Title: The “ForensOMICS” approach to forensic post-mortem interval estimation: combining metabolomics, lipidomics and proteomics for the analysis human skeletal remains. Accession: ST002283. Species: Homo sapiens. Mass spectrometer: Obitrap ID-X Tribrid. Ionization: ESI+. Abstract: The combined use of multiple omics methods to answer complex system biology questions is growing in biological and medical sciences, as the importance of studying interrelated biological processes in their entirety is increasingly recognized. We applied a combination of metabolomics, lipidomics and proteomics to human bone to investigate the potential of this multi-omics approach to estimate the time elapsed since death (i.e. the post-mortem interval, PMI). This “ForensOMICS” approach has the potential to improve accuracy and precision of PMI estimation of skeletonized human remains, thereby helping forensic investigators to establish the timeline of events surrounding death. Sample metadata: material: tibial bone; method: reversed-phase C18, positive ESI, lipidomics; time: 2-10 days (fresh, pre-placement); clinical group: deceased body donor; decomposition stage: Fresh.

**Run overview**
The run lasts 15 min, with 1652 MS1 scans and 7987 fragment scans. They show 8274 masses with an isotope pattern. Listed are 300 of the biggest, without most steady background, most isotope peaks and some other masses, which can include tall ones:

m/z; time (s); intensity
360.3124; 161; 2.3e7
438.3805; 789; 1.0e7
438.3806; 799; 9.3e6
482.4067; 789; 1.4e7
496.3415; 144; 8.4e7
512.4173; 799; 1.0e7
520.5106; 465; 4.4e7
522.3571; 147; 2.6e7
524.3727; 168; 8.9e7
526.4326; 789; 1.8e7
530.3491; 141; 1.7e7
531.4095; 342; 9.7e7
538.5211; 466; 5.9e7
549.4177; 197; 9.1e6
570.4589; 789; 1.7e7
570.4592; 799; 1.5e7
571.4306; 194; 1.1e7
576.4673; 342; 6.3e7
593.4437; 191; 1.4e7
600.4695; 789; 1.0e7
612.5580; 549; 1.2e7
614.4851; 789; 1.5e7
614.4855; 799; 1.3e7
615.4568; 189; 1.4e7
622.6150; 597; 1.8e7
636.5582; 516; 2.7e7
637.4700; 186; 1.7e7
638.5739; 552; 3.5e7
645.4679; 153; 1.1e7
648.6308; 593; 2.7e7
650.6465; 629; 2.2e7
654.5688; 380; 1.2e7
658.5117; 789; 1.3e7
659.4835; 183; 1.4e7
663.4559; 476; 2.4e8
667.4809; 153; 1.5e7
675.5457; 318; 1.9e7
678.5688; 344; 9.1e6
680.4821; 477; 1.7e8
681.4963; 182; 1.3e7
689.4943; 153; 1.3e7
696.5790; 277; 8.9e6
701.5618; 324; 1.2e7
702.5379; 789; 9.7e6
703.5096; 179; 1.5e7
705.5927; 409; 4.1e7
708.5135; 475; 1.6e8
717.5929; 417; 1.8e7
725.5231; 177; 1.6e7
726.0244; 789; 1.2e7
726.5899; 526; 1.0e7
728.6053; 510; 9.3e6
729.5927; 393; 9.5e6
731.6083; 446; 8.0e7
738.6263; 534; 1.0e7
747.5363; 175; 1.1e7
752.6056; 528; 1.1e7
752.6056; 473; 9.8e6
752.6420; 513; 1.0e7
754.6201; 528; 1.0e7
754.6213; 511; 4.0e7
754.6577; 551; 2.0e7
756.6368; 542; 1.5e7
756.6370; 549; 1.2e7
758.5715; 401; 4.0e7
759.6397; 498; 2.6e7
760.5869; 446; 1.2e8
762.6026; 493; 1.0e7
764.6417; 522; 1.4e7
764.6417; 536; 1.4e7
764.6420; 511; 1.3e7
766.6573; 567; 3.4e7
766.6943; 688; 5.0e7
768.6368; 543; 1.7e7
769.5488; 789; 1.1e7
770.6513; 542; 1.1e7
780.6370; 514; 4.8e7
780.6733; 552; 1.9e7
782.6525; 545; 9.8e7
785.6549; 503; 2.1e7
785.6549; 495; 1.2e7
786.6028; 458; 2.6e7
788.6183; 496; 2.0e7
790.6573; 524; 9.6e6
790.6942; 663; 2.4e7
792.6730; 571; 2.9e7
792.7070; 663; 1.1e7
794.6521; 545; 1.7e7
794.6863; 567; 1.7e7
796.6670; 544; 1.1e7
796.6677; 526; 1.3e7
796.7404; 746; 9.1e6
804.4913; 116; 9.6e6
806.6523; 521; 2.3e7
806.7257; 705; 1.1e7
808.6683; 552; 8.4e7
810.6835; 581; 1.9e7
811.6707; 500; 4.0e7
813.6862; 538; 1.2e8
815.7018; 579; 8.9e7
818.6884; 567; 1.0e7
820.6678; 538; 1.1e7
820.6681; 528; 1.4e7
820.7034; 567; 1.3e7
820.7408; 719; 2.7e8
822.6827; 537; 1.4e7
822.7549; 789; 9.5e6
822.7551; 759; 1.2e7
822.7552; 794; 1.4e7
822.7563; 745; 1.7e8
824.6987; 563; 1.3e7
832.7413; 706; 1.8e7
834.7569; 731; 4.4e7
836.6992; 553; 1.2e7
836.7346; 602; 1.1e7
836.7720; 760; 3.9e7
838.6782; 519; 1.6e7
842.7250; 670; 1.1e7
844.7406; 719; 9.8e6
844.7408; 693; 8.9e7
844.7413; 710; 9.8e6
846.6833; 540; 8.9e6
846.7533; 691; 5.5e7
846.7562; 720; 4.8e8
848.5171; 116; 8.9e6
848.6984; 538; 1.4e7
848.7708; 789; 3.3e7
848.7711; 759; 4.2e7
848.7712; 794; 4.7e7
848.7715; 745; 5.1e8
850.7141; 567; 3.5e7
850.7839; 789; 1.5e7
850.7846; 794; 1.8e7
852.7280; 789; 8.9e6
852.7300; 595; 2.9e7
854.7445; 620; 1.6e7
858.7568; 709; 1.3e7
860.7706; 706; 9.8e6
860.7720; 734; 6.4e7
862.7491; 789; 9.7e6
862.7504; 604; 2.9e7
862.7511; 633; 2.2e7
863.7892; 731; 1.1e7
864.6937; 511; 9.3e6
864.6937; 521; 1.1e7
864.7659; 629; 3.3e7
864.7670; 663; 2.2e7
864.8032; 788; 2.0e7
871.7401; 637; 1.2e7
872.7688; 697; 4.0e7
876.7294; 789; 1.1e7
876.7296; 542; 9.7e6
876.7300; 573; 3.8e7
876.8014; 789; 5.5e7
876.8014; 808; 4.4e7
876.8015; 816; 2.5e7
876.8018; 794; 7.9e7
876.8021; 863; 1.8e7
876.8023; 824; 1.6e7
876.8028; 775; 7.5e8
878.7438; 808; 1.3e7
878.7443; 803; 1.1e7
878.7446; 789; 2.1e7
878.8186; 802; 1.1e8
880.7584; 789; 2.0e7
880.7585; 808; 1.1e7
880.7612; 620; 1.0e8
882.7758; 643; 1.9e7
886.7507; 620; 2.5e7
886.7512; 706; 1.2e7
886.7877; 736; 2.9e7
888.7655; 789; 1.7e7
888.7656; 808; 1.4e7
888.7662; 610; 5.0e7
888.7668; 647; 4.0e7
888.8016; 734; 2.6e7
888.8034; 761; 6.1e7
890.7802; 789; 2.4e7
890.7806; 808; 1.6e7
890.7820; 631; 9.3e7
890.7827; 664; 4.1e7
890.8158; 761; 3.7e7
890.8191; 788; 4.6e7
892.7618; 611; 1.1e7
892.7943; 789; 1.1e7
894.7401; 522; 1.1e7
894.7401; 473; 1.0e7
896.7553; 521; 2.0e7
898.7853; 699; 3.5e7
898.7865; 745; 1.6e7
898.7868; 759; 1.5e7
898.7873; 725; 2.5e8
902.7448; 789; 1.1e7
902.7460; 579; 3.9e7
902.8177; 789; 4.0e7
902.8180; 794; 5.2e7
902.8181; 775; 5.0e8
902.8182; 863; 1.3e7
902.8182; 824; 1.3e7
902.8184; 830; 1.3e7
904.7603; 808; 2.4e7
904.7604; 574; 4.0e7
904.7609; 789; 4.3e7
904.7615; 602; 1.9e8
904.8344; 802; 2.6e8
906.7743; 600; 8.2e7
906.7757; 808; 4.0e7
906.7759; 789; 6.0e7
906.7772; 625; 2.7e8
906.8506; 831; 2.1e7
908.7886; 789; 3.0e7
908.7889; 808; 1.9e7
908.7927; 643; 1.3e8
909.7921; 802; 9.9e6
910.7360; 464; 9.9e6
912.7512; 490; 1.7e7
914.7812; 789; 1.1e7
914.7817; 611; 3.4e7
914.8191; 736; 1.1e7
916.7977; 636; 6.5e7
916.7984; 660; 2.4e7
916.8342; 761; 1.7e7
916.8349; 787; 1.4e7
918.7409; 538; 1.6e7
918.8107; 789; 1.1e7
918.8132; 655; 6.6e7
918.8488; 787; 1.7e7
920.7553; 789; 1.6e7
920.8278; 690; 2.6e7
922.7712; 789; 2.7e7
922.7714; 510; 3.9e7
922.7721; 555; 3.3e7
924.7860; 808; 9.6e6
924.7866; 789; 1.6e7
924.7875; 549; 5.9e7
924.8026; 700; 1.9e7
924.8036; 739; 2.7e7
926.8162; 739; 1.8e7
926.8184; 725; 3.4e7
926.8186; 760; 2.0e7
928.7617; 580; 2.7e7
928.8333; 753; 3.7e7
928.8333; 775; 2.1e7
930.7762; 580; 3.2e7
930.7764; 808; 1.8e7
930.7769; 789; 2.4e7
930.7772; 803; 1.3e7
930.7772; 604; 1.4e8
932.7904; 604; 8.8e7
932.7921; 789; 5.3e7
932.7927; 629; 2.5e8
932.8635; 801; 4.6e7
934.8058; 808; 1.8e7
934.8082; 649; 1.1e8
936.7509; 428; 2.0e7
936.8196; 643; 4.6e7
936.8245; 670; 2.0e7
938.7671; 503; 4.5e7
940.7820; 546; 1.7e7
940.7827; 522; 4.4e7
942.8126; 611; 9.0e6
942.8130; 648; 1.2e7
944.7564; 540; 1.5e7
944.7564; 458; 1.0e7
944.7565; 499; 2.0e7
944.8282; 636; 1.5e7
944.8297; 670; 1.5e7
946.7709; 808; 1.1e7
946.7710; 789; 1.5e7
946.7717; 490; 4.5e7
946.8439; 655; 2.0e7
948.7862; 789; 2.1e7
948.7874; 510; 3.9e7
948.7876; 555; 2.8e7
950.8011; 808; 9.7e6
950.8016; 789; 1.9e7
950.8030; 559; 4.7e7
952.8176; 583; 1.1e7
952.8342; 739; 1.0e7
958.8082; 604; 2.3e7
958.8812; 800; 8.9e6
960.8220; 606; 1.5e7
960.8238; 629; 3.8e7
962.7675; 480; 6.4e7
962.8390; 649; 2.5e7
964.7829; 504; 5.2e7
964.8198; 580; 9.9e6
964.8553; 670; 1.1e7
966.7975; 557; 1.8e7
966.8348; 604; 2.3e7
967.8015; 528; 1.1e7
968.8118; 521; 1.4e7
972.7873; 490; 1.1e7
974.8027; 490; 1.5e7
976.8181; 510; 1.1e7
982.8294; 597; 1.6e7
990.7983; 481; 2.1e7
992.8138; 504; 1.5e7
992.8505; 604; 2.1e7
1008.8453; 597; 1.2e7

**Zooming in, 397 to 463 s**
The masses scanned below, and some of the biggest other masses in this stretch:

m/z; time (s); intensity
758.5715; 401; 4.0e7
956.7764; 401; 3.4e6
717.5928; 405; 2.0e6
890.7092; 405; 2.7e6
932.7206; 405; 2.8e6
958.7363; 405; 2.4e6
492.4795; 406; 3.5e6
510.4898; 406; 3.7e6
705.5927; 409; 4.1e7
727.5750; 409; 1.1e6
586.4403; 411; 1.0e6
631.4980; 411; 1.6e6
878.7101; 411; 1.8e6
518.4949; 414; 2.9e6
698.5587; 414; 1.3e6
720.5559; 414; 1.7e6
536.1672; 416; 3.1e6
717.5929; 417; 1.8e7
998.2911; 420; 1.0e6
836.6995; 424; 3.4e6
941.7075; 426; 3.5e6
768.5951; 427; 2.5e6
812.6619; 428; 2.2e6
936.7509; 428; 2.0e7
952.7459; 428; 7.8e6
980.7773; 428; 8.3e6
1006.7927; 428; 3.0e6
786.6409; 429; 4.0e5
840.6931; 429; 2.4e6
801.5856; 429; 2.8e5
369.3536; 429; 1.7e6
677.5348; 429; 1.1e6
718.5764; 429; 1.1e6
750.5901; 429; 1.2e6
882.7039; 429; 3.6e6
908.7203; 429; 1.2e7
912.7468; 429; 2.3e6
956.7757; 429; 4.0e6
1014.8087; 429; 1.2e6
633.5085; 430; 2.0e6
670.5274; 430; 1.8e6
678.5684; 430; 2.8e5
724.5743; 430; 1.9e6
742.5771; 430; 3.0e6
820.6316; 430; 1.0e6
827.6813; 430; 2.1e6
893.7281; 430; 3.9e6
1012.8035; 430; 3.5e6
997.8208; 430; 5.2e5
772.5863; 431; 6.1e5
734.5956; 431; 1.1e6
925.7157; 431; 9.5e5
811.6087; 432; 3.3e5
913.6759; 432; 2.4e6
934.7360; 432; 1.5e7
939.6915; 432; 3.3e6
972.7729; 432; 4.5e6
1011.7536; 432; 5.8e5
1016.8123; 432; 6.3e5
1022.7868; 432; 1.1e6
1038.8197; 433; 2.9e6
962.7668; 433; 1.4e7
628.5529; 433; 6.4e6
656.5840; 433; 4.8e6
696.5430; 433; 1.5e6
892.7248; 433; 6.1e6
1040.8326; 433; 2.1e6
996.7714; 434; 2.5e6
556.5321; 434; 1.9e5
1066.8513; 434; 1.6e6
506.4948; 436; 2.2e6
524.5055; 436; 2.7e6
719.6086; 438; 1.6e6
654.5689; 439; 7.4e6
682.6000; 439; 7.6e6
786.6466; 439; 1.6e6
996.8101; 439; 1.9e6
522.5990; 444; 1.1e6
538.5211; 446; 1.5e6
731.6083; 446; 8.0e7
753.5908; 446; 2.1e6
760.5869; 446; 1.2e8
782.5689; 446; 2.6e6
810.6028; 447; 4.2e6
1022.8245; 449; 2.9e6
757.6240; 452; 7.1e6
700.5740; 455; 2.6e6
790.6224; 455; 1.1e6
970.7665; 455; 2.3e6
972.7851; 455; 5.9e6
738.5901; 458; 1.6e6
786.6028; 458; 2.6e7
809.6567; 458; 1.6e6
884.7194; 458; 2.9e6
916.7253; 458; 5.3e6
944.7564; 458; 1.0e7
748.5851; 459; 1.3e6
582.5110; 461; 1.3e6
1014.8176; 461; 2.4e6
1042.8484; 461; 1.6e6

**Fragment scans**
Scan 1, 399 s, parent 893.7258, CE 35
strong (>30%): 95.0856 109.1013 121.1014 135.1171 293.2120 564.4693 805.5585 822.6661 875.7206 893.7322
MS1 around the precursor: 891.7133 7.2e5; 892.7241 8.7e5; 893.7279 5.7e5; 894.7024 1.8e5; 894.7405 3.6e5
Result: Tentative composition C57H97O7+.
Ranked candidates for C57H96O7 [M+H]+: CCCCCC=CCC=CCCCCCCCCCCCC(=O)OCC1OC(OC2CCC3(C)C(=CCC4C3CCC3(C)C(C(C)C=CC(CC)C(C)C)CCC43)C2)C(O)C(O)C1O, p=0.23 | CCC=CCC=CCC=CCCCCCCCCCCCC(=O)OCC1OC(OC2CCC3(C)C(=CCC4C3CCC3(C)C(C(C)CCC(CC)C(C)C)CCC43)C2)C(O)C(O)C1O, p=0.12 | CCCCCC=CCC=CCC=CCCCCCCCCC(=O)OCC1OC(OC2CCC3(C)C(=CCC4C3CCC3(C)C(C(C)CCC(CC)C(C)C)CCC43)C2)C(O)C(O)C1O, p=0.05 | CCCCCCCC=CCC=CCC=CCCCCCCCCC(=O)OCC1OC(OC2CCC3(C)C(=CCC4C3CCC3(C)C(C(C)CCCC(C)C)CCC43)C2)C(O)C(O)C1O, p=0.03 | not listed, p=0.57
Peak formulas, by exact mass: 95.0856 = C7H11+ | 109.1013 = C8H13+ | 293.2120 = C18H29O3+ | 893.7322 = C57H97O7+ precursor

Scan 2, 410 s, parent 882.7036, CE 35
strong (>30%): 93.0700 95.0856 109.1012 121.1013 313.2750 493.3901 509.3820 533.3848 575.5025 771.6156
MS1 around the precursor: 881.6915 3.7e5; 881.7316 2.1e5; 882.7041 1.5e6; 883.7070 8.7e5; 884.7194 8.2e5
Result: Low-mass fragments fit 109.1012 C8H13+, 95.0856 C7H11+, 93.0700 C7H9+.

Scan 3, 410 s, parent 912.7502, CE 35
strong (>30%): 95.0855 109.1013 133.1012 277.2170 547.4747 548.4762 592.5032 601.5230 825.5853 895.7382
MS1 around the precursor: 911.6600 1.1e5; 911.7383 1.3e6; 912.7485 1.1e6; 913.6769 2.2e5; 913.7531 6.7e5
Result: Low-mass fragments fit 133.1012 C10H13+, 109.1013 C8H13+, 95.0855 C7H11+.

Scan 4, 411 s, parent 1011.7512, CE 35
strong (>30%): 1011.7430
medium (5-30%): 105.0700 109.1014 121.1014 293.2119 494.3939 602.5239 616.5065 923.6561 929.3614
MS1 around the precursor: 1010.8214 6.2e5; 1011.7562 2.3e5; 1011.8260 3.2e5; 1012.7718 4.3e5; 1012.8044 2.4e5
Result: Low-mass fragments fit 109.1014 C8H13+, 105.0700 C8H9+. The spectrum may be mixed.

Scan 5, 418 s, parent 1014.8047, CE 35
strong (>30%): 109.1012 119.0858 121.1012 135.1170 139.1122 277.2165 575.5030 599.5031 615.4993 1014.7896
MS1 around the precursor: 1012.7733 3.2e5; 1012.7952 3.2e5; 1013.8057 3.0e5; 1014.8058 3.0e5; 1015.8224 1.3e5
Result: Low-mass fragments fit 139.1122 C9H15O+, 119.0858 C9H11+, 109.1012 C8H13+.

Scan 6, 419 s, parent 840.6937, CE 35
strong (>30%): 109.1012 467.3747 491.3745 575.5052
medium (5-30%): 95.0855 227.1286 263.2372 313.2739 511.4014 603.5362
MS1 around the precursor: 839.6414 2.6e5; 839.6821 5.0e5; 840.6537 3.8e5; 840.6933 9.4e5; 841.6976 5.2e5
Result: Low-mass fragments fit 109.1012 C8H13+, 95.0855 C7H11+.

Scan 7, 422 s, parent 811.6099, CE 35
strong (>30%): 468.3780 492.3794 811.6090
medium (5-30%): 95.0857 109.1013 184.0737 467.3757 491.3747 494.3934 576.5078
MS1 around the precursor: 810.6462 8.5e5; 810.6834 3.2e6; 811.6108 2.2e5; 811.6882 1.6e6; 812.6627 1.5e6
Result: Low-mass fragments fit 109.1013 C8H13+, 95.0857 C7H11+. The spectrum may be mixed.

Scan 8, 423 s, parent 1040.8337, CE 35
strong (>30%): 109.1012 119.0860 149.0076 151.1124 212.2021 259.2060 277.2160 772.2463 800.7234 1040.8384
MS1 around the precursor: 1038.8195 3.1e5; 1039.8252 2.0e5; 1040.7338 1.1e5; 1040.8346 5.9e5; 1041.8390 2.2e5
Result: Low-mass fragments fit 151.1124 C10H15O+, 119.0860 C9H11+, 109.1012 C8H13+.

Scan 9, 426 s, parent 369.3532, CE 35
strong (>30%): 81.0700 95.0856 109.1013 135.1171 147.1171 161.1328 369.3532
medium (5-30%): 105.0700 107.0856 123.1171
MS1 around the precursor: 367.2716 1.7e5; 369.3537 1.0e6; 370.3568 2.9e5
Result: The ion is C27H45+. Class: Steroids and steroid derivatives.
Peak formulas, by exact mass: 81.0700 = C6H9+ | 95.0856 = C7H11+ | 105.0700 = C8H9+ | 107.0856 = C8H11+ | 109.1013 = C8H13+ | 123.1171 = C9H15+ | 147.1171 = C11H15+ | 161.1328 = C12H17+ | 369.3532 = C27H45+ precursor

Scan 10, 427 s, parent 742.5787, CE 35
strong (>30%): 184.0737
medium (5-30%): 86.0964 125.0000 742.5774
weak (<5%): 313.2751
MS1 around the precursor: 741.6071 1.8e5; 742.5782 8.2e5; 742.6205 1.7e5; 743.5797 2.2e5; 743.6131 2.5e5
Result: [M+H]+ of PC O-34:3, C42H80NO7P (rule-based lipid annotation). Only the total of carbons and double bonds is known.
Peak formulas, by exact mass: 86.0964 = C5H12N+ | 125.0000 = C2H6O4P+ | 184.0737 = C5H15NO4P+ | 742.5774 = C42H81NO7P+ precursor

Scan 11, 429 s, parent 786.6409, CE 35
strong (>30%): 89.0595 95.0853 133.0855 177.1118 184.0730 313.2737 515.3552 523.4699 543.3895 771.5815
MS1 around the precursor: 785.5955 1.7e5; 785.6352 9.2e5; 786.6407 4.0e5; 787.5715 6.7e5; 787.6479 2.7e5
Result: Low-mass fragments fit 95.0853 C7H11+, 89.0595 C4H9O2+. Commonly read as 89.0595 (polyethylene glycol unit), though other structures fit.

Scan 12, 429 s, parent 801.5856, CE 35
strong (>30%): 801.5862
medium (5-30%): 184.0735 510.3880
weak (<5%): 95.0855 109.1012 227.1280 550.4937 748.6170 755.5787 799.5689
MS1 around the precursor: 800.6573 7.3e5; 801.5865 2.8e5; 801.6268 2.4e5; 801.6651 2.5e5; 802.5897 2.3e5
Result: Low-mass fragments fit 109.1012 C8H13+, 95.0855 C7H11+. The spectrum may be mixed.

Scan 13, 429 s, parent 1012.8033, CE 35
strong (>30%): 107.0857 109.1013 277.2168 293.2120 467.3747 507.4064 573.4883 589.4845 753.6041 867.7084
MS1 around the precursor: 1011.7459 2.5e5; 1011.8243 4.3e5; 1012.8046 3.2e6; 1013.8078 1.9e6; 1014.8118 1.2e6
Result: Tentative composition C58H110NO12+. This scan alone may not settle the call.
Peak formulas, by exact mass: 107.0857 = C8H11+ | 109.1013 = C8H13+ | 277.2168 = C18H29O2+ | 293.2120 = C18H29O3+ | 467.3747 = C28H51O5+ | 507.4064 = C31H55O5+ | 573.4883 = C37H65O4+ | 589.4845 = C37H65O5+ | 867.7084 = C55H95O7+

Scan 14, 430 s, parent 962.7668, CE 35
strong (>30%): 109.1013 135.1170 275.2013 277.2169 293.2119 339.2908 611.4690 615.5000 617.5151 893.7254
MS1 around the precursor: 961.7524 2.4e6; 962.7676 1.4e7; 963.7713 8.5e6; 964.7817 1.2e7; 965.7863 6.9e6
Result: Low-mass fragments fit 109.1013 C8H13+.

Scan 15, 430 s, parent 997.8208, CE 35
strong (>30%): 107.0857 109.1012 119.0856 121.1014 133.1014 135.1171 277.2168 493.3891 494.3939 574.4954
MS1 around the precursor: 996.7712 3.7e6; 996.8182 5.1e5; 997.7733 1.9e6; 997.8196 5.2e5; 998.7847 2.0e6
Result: Low-mass fragments fit 133.1014 C10H13+, 119.0856 C9H11+, 109.1012 C8H13+, 107.0857 C8H11+. The spectrum may be mixed.

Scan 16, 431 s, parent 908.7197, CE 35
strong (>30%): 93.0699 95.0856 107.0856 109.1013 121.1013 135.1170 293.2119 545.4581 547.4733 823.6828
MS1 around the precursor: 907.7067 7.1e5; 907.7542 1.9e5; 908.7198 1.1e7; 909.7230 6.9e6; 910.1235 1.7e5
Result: Low-mass fragments fit 109.1013 C8H13+, 107.0856 C8H11+, 95.0856 C7H11+, 93.0699 C7H9+.

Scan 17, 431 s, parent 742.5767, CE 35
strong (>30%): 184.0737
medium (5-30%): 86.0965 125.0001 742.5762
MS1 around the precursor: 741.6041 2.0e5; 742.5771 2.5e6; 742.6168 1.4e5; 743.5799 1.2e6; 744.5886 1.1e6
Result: Probably PC O-34:3, C42H80NO7P, as [M+H]+.
Peak formulas, by exact mass: 86.0965 = C5H12N+ | 125.0001 = C2H6O4P+ | 184.0737 = C5H15NO4P+ | 742.5762 = C42H81NO7P+ precursor

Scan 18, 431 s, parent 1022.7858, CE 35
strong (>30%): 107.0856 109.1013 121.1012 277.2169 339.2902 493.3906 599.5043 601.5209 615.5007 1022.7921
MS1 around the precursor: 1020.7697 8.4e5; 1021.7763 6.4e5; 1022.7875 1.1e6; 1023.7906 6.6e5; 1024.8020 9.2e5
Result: Low-mass fragments fit 109.1013 C8H13+, 107.0856 C8H11+.

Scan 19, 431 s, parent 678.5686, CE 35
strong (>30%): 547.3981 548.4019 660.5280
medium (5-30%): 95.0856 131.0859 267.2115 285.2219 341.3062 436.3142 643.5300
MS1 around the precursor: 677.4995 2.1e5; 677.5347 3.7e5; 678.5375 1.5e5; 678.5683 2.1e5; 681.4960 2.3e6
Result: The ion is C41H76NO6+.

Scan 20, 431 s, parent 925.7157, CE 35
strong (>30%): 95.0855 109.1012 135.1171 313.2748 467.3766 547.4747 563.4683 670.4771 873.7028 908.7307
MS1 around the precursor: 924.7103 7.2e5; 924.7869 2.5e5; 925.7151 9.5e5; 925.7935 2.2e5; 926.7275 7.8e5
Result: Low-mass fragments fit 109.1012 C8H13+, 95.0855 C7H11+.

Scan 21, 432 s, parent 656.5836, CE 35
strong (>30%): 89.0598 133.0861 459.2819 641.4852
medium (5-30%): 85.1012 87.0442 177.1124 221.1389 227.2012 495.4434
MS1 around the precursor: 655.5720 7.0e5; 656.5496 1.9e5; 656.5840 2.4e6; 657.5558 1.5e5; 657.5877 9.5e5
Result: Tentative composition C39H78NO6+.
Peak formulas, by exact mass: 85.1012 = C6H13+ | 87.0442 = C4H7O2+ | 227.2012 = C14H27O2+ | 495.4434 = C31H59O4+

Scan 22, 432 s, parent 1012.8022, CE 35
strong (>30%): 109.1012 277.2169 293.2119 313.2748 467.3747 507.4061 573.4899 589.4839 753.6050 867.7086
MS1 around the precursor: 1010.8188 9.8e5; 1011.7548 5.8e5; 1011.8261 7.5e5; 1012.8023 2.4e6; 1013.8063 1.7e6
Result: Tentative composition C58H110NO12+. This scan alone may not settle the call.
Peak formulas, by exact mass: 109.1012 = C8H13+ | 277.2169 = C18H29O2+ | 293.2119 = C18H29O3+ | 313.2748 = C19H37O3+ | 467.3747 = C28H51O5+ | 507.4061 = C31H55O5+ | 573.4899 = C37H65O4+ | 589.4839 = C37H65O5+ | 867.7086 = C55H95O7+

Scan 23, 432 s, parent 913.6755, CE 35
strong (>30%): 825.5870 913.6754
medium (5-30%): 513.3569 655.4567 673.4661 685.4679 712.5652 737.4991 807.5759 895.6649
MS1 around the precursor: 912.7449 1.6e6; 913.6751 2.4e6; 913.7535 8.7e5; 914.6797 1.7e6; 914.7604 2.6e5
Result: Neutral losses: H2O to 895.6649.

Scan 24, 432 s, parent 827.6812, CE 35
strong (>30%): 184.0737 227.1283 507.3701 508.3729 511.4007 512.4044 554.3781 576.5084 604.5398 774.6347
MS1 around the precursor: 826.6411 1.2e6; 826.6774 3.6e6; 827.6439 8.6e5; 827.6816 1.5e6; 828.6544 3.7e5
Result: Not annotated.

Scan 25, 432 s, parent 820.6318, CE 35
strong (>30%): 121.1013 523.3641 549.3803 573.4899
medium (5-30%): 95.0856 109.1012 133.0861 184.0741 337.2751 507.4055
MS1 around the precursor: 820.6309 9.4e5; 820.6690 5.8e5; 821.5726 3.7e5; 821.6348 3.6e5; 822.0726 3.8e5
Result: Low-mass fragments fit 133.0861 C6H13O3+, 109.1012 C8H13+, 95.0856 C7H11+. Commonly read as 133.0861 (polyethylene glycol unit), though other structures fit.

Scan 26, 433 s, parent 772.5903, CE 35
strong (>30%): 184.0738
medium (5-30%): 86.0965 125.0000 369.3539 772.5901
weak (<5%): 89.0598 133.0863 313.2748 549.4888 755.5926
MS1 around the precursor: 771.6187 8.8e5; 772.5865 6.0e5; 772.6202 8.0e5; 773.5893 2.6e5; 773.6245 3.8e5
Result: Likely formula C43H82NO8P ([M+H]+, ion C43H83NO8P+). Class: Glycerophospholipids.
Peak formulas, by exact mass: 86.0965 = C5H12N+ | 125.0000 = C2H6O4P+ | 184.0738 = C5H15NO4P+ | 772.5901 = C43H83NO8P+ precursor

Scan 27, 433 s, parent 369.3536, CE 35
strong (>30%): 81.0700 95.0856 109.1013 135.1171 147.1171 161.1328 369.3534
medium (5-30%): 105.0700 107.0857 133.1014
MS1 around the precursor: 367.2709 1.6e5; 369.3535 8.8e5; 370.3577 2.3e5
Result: The ion is C27H45+. Class: Steroids and steroid derivatives.
Peak formulas, by exact mass: 81.0700 = C6H9+ | 95.0856 = C7H11+ | 105.0700 = C8H9+ | 107.0857 = C8H11+ | 109.1013 = C8H13+ | 133.1014 = C10H13+ | 147.1171 = C11H15+ | 161.1328 = C12H17+ | 369.3534 = C27H45+ precursor

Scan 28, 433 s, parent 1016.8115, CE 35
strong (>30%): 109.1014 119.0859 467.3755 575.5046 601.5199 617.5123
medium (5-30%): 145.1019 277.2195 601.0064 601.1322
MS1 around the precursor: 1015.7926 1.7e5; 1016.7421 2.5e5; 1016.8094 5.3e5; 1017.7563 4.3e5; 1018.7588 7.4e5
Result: Low-mass fragments fit 145.1019 C11H13+, 119.0859 C9H11+, 109.1014 C8H13+.

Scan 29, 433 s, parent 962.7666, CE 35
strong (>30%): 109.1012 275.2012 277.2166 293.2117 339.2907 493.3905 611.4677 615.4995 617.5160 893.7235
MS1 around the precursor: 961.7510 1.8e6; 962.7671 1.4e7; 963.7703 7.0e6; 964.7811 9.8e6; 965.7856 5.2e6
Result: Low-mass fragments fit 109.1012 C8H13+.

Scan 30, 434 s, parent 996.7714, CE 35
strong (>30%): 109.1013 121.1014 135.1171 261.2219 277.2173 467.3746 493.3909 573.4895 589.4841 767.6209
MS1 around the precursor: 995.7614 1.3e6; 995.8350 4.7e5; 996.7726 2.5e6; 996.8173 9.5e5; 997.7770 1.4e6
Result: Low-mass fragments fit 109.1013 C8H13+.

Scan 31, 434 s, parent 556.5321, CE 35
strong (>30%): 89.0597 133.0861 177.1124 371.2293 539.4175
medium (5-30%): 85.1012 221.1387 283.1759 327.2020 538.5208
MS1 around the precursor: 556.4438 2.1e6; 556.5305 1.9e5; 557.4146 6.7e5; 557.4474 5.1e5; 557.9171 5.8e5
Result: Tentative composition C34H70NO4+. The spectrum may be mixed.
Peak formulas, by exact mass: 85.1012 = C6H13+ | 538.5208 = C34H68NO3+ (loss of H2O)

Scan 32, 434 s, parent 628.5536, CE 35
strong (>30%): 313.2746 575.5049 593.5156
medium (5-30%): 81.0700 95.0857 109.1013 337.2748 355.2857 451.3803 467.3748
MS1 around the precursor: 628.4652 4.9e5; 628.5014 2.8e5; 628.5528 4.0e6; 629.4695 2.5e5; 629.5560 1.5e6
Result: Likely formula C37H70O6 ([M+NH4]+, ion C37H74NO6+).
Peak formulas, by exact mass: 81.0700 = C6H9+ | 95.0857 = C7H11+ | 109.1013 = C8H13+ | 313.2746 = C19H37O3+ | 337.2748 = C21H37O3+ | 355.2857 = C21H39O4+ | 575.5049 = C37H67O4+ (loss of 2 H2O + NH3) | 593.5156 = C37H69O5+ (loss of H2O + NH3)

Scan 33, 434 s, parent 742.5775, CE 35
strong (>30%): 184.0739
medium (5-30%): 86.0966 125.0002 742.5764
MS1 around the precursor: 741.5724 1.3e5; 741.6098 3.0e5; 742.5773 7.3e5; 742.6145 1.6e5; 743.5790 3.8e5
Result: Lipid: PC O-34:3 (C42H80NO7P, [M+H]+).
Peak formulas, by exact mass: 86.0966 = C5H12N+ | 125.0002 = C2H6O4P+ | 184.0739 = C5H15NO4P+ | 742.5764 = C42H81NO7P+ precursor

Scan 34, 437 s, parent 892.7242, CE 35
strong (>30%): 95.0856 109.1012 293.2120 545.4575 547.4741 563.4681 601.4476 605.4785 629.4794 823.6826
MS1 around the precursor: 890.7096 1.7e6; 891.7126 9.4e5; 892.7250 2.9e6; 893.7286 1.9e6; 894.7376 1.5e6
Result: Low-mass fragments fit 109.1012 C8H13+, 95.0856 C7H11+.

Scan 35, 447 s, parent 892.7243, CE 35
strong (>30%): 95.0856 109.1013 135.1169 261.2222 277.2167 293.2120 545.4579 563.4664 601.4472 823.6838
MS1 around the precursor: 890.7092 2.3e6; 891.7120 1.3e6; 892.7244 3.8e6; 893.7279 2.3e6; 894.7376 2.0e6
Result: Tentative composition C53H98NO9+. Another ion of the same compound would help confirm this.
Peak formulas, by exact mass: 95.0856 = C7H11+ | 109.1013 = C8H13+ | 261.2222 = C18H29O+ | 277.2167 = C18H29O2+ | 293.2120 = C18H29O3+ | 545.4579 = C35H61O4+ | 563.4664 = C35H63O5+

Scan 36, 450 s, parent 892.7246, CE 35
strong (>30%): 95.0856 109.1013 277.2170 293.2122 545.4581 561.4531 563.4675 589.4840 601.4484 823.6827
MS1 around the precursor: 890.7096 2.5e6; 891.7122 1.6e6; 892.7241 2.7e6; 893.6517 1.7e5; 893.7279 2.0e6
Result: Low-mass fragments fit 109.1013 C8H13+, 95.0856 C7H11+.

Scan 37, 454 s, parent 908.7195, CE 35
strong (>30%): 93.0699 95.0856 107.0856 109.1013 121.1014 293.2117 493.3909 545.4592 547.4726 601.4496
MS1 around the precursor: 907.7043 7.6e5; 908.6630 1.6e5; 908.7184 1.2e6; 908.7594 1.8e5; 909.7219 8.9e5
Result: Low-mass fragments fit 109.1013 C8H13+, 107.0856 C8H11+, 95.0856 C7H11+, 93.0699 C7H9+.

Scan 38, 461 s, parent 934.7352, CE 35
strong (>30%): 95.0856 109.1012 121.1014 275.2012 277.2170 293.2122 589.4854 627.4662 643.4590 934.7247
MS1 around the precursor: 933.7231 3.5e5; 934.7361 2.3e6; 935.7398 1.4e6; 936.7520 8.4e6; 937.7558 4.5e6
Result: Tentative composition C55H100NO10+. Another ion of the same compound would help confirm this.
Peak formulas, by exact mass: 95.0856 = C7H11+ | 109.1012 = C8H13+ | 275.2012 = C18H27O2+ | 277.2170 = C18H29O2+ | 293.2122 = C18H29O3+ | 589.4854 = C37H65O5+ | 934.7247 = C55H100NO10+ precursor

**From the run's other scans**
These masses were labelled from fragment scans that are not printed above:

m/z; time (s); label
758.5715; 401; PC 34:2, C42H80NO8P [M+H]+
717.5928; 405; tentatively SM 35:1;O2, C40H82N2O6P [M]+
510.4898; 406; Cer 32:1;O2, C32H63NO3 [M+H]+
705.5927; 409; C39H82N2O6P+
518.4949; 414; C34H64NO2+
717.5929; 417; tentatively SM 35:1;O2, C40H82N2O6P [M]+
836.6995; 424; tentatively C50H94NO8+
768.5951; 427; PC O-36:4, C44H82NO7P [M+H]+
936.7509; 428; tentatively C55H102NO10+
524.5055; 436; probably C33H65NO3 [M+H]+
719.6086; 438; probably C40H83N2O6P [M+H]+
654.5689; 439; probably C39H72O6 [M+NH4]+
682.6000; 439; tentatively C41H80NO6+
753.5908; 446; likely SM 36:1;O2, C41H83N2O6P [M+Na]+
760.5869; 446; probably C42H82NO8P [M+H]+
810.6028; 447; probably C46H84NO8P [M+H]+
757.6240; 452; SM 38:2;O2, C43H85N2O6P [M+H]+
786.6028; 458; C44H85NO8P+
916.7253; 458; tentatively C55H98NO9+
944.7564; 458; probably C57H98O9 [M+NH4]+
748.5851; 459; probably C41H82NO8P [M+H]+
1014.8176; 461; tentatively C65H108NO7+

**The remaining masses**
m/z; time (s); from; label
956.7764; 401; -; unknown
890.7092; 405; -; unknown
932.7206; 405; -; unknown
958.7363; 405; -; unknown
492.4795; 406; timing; probably [M+H-H2O]+ of the molecule that gives 510.4898 (Cer 32:1;O2)
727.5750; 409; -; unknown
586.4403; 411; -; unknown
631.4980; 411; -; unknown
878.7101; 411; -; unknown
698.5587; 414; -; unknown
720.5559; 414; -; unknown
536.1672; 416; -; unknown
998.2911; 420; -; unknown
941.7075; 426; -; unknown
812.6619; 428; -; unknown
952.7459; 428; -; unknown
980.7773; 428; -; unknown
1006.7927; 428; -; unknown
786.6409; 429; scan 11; unknown
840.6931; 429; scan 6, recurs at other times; unknown (perhaps background, or a peak's tail)
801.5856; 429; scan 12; unknown
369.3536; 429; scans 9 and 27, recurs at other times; C27H45+ (perhaps background, or a peak's tail)
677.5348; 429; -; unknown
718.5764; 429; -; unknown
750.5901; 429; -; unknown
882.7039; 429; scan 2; unknown
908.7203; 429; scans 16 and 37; unknown
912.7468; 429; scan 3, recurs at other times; unknown (perhaps background, or a peak's tail)
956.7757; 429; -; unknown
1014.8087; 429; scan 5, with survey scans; probably an isotope peak of 1012.8035
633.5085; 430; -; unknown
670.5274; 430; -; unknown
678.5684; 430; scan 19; probably C41H76NO6+
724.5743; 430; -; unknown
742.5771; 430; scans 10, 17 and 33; PC O-34:3, C42H80NO7P [M+H]+
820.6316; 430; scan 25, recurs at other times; unknown (perhaps background, or a peak's tail)
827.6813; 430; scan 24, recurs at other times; unknown (perhaps background, or a peak's tail)
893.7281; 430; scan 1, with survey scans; probably an isotope peak of 892.7248, and not the ion that its scan alone suggests
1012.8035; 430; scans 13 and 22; tentatively C58H110NO12+
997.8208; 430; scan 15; unknown
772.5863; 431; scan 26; probably C43H82NO8P [M+H]+
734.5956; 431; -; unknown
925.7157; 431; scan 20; unknown
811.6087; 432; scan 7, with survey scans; probably an isotope peak of 810.6043
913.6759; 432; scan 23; unknown
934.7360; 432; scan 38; tentatively C55H100NO10+
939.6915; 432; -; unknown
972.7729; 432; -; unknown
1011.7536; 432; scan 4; unknown
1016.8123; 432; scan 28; unknown
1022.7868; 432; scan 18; unknown
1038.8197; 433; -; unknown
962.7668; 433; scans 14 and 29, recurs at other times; unknown (perhaps background, or a peak's tail)
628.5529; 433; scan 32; probably C37H70O6 [M+NH4]+
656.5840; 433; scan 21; tentatively C39H78NO6+
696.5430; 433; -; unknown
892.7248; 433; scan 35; tentatively C53H98NO9+
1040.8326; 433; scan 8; unknown
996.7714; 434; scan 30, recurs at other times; unknown (perhaps background, or a peak's tail)
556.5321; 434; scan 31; tentatively C34H70NO4+ (the spectrum may be mixed)
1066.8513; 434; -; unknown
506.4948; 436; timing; probably [M+H-H2O]+ of the molecule that gives 524.5055 (C33H65NO3)
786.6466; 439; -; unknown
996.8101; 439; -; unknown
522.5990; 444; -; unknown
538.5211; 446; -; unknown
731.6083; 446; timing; probably [M+H]+ of the molecule that gives 753.5908 (likely SM 36:1;O2)
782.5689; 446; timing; probably [M+Na]+ of the molecule that gives 760.5869 (C42H82NO8P)
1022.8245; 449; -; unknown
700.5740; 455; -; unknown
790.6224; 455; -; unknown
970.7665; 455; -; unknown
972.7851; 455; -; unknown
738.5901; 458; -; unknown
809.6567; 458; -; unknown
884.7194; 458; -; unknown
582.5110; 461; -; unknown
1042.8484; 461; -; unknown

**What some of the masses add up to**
- At 406 s, 2 masses probably come from one molecule, Cer 32:1;O2 (C32H63NO3): 510.4898 [M+H]+ and 492.4795 [M+H-H2O]+.
- At 436 s, 2 masses probably come from one molecule, C33H65NO3: 524.5055 [M+H]+ and 506.4948 [M+H-H2O]+.
- At 446 s, 2 masses probably come from one molecule, likely SM 36:1;O2 (C41H83N2O6P): 753.5908 [M+Na]+ and 731.6083 [M+H]+.
- At 446 s, 2 masses probably come from one molecule, C42H82NO8P: 760.5869 [M+H]+ and 782.5689 [M+Na]+.